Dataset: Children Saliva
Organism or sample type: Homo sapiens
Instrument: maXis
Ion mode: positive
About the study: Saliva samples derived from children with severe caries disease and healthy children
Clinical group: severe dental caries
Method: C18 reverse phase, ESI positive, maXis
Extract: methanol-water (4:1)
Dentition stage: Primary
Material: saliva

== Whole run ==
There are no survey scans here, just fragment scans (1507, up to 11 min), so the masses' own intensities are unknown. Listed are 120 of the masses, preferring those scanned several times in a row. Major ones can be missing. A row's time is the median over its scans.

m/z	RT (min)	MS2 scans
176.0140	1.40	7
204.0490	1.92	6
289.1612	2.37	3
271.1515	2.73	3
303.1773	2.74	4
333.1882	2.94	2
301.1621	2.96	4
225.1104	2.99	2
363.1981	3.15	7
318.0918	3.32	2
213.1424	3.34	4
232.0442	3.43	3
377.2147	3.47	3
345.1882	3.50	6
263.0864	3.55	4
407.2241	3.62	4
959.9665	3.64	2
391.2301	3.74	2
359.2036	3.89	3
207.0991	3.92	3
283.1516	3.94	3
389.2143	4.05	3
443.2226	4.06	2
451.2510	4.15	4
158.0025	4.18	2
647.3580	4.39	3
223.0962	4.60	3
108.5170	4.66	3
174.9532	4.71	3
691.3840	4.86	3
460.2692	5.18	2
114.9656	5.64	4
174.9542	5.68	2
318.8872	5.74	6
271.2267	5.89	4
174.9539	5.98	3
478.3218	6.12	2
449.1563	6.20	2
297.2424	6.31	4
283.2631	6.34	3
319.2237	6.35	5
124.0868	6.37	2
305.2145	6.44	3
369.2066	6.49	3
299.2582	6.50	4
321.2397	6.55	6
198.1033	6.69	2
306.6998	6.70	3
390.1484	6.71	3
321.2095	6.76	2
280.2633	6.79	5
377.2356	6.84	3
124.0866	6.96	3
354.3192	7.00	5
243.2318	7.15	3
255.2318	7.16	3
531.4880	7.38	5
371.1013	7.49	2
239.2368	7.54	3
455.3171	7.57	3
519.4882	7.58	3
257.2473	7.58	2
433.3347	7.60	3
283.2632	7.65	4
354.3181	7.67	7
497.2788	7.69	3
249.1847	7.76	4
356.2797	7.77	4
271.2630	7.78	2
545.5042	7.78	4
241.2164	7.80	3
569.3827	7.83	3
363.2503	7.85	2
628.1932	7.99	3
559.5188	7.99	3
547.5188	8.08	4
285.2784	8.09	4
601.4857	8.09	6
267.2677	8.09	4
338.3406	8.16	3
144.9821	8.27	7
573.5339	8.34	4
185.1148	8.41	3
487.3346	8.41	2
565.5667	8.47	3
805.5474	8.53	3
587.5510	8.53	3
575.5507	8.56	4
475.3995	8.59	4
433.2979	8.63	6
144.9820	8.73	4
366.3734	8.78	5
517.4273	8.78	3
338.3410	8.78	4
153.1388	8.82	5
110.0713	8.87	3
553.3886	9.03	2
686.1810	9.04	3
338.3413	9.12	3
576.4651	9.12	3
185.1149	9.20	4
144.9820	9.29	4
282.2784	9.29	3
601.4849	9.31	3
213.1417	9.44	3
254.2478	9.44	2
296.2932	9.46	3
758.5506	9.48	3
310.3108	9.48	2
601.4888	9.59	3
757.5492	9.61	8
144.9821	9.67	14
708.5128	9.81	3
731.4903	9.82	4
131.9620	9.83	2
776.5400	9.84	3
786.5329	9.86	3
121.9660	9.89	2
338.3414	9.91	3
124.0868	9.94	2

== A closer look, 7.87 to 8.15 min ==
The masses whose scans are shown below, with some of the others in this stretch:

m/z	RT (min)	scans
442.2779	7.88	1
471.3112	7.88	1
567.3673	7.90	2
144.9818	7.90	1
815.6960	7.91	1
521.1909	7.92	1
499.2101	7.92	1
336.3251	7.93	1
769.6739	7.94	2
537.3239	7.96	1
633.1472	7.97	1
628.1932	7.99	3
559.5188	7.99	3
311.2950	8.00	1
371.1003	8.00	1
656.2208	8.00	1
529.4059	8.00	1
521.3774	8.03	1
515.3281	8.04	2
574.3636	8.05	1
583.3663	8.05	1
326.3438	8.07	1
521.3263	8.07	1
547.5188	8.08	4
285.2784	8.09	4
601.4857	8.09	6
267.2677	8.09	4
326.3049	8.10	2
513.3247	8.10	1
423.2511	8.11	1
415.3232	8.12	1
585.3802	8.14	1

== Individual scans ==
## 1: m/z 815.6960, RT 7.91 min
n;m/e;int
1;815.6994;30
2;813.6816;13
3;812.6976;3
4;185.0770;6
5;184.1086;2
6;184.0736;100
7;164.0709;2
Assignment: Likely formula C47H95N2O6P ([M+H]+, ion C47H96N2O6P+). Confidence 0.74. Likely class: Sphingolipids.
Assigned peaks:
815.6994 C47H96N2O6P+ (precursor)
184.0736 C5H15NO4P+

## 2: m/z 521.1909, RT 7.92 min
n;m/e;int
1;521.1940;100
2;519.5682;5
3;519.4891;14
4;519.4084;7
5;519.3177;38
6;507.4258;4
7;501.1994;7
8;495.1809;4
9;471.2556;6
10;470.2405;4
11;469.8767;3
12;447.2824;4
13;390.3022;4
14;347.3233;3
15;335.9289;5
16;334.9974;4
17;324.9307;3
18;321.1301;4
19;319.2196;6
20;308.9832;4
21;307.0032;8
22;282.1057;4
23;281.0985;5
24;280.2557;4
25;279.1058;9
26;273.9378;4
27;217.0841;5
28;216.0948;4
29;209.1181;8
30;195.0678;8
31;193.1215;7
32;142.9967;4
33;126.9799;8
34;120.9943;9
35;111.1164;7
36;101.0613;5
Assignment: Formula: undetermined. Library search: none.

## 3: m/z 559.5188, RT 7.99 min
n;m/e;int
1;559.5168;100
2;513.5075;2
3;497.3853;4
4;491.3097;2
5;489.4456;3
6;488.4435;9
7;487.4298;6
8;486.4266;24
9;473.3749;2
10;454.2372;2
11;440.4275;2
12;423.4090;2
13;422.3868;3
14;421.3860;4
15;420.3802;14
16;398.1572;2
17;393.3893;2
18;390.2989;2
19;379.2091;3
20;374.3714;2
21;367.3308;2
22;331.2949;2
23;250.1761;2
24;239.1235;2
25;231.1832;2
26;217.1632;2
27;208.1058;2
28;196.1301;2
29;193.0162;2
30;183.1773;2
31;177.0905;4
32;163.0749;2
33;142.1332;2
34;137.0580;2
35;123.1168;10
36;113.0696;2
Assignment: Formula: undetermined. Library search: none.

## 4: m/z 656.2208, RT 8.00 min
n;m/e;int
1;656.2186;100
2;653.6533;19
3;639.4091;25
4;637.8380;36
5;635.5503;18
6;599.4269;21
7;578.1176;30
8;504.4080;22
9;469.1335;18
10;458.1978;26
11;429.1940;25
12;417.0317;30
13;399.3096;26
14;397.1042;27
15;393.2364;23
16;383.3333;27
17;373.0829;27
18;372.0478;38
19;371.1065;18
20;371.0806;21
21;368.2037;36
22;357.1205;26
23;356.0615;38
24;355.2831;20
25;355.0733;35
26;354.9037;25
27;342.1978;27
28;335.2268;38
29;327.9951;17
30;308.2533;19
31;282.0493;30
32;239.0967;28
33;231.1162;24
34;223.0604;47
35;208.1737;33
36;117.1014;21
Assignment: Ion formula probably C29H38NO16+.

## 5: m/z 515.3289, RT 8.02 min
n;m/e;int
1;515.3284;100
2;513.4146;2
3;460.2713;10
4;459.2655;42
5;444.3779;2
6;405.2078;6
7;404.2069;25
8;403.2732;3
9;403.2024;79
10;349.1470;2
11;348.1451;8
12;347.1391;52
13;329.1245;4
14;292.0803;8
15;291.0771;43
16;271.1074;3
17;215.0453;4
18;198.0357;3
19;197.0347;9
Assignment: Likely formula C31H47O4P ([M+H]+, ion C31H48O4P+). Confidence 0.88.
Assigned peaks:
515.3284 C31H48O4P+ (precursor)
459.2655 C27H40O4P+ loss of C4H8
403.2024 C23H32O4P+
347.1391 C19H24O4P+
291.0771 C15H16O4P+
215.0453 C9H12O4P+
197.0347 C9H10O3P+
Possible structures for C31H47O4P [M+H]+ (probability):
CC(=O)CP(=O)(Oc1ccc(C(C)(C)C)cc1C(C)(C)C)Oc1ccc(C(C)(C)C)cc1C(C)(C)C (in silico): 0.06
CC(C)(C)c1cc2c(c(C(C)(C)C)c1)OP(=O)(O)Oc1c(cc(C(C)(C)C)cc1C(C)(C)C)CCC2: 0.06
something else: 0.88

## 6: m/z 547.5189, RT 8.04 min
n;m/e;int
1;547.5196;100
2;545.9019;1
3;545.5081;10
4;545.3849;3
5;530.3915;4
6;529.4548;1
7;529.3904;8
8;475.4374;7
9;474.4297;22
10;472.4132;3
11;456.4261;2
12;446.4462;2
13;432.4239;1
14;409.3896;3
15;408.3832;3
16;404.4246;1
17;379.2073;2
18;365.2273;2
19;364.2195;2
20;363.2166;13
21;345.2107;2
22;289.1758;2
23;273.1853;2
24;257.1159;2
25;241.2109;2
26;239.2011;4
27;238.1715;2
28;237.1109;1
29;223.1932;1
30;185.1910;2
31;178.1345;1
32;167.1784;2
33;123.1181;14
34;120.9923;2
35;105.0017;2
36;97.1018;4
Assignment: Ion formula probably C35H67N2O2+. This scan alone may not settle the call.

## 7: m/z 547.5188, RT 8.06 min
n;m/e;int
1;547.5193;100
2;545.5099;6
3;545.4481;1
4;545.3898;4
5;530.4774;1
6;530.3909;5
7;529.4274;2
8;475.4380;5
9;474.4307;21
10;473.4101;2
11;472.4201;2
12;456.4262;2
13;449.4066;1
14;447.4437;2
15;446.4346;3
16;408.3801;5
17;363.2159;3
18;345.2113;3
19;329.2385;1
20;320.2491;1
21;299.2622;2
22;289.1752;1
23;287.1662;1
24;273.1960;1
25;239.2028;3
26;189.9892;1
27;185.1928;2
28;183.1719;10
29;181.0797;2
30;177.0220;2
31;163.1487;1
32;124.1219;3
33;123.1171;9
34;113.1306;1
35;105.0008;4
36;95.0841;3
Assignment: Ion formula probably C35H67N2O2+. This scan alone may not settle the call.

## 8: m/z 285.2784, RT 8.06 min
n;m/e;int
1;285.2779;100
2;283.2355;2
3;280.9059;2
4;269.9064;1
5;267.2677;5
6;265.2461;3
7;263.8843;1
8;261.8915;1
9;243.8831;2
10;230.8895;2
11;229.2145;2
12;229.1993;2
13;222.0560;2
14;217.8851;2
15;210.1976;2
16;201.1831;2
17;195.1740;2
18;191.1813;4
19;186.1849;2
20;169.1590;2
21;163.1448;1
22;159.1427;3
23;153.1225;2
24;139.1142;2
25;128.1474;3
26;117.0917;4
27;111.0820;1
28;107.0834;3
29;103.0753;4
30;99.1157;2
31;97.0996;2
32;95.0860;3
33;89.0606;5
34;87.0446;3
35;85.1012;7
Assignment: The ion is C18H37O2+.

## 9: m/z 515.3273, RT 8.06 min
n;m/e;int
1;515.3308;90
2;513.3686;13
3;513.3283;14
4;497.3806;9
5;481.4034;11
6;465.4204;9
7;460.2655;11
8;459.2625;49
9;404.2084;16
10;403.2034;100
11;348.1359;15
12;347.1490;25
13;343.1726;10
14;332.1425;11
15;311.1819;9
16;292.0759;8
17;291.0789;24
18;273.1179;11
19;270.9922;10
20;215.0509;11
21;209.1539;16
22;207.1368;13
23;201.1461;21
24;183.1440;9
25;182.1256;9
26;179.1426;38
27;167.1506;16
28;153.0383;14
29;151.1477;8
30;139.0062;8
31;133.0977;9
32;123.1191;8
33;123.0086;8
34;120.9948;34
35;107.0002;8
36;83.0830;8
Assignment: Ion formula probably C31H48O4P+. This scan alone may not settle the call.

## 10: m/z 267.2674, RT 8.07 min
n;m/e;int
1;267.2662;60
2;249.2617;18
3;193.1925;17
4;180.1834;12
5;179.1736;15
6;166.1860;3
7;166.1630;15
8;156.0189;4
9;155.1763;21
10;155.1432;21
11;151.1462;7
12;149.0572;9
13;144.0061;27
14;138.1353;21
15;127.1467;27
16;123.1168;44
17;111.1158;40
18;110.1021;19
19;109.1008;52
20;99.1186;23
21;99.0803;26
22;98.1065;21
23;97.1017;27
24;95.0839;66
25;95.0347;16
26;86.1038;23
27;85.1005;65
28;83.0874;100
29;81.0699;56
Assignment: The ion is C18H35O+. This scan alone may not settle the call.

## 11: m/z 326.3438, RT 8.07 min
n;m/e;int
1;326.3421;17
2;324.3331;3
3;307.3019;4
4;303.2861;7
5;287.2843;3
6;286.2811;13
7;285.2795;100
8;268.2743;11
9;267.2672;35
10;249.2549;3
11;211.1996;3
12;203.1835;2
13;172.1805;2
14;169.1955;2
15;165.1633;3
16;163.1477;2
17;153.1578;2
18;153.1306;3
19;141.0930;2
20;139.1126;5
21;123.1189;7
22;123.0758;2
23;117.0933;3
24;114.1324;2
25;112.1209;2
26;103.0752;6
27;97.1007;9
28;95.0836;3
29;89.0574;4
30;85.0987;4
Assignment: Formula: undetermined. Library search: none.

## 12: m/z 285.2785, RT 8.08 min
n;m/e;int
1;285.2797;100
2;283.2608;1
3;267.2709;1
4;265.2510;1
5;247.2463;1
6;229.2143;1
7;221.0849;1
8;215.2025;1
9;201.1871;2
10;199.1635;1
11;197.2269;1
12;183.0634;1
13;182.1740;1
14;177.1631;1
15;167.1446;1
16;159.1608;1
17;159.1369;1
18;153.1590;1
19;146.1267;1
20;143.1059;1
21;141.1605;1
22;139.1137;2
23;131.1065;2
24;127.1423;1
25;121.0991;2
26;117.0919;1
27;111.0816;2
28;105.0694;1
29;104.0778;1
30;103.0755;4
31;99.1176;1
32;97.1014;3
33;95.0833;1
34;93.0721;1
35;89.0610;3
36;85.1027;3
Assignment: The ion is C18H37O2+. This scan alone may not settle the call.

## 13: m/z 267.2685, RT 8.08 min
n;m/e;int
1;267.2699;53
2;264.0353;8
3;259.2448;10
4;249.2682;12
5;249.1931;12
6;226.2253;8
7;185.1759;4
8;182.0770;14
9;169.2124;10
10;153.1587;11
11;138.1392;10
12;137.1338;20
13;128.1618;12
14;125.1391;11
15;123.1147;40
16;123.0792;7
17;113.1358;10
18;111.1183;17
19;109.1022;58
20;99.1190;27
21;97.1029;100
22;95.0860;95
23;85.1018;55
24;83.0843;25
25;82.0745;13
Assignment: The ion is C18H35O+.

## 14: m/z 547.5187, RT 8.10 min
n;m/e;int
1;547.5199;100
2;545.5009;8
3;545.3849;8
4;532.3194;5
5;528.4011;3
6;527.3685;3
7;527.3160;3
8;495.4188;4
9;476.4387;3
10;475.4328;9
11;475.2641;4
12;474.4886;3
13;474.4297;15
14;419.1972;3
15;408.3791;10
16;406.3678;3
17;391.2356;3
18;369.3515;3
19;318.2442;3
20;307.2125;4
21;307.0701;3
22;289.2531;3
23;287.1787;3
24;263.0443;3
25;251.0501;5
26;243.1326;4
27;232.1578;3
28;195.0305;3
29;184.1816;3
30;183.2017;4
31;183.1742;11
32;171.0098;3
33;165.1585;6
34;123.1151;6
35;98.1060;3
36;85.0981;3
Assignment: Ion formula probably C35H67N2O2+. This scan alone may not settle the call.

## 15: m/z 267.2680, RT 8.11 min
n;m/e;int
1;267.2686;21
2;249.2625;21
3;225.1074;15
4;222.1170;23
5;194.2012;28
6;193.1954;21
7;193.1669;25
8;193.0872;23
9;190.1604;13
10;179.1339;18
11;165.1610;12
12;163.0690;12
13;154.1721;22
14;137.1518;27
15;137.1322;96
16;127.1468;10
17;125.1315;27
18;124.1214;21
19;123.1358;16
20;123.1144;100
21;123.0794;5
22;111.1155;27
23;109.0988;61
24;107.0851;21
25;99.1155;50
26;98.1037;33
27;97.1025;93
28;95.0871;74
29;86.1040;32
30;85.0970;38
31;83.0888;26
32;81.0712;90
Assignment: The ion is C18H35O+. This scan alone may not settle the call. Much of the strong signal is not assigned to this ion.

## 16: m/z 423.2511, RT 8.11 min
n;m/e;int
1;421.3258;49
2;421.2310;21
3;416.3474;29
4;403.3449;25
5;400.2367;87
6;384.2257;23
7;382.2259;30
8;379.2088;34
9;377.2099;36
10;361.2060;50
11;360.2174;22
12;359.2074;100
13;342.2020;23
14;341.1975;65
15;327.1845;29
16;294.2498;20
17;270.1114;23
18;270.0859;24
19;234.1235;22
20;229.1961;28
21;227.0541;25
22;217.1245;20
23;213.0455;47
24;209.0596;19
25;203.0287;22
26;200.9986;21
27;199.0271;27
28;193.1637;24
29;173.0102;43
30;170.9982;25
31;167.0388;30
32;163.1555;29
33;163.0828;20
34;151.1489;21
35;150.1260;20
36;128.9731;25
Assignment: Precursor loses C2H6O to 377.2099. Formula: undetermined. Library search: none.

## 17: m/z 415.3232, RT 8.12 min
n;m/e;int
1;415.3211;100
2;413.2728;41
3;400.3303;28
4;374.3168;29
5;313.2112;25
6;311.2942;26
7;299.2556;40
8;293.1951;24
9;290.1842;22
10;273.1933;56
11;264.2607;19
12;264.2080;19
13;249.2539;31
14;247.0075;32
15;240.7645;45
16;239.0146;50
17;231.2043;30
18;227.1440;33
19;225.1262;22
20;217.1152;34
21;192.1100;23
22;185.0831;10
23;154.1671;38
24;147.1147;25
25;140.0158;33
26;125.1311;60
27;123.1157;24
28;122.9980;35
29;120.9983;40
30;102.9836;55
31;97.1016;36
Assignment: Ion formula probably C27H43O3+. This scan alone may not settle the call. Much of the strong signal is not assigned to this ion.

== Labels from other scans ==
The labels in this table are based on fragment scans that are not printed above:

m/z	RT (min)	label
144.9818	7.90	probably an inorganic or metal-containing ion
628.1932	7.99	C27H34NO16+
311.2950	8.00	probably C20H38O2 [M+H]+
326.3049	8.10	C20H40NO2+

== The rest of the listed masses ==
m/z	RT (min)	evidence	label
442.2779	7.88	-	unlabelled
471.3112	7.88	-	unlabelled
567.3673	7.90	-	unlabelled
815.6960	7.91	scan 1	probably C47H95N2O6P [M+H]+
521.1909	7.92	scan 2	unlabelled
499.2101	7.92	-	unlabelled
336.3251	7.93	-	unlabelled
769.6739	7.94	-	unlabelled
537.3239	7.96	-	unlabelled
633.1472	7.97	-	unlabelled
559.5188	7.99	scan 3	unlabelled
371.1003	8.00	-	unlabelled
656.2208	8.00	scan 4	tentatively C29H38NO16+
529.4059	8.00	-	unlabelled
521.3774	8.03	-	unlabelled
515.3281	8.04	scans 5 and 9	probably C31H47O4P [M+H]+
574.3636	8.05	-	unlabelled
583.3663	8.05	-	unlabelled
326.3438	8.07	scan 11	unlabelled
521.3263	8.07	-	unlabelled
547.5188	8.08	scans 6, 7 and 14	tentatively C35H67N2O2+
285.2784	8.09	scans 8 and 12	probably C18H37O2+
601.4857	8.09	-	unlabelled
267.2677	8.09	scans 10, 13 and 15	probably C18H35O+
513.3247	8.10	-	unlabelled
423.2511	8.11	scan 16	unlabelled
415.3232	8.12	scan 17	tentatively C27H43O3+ (the spectrum may be mixed)
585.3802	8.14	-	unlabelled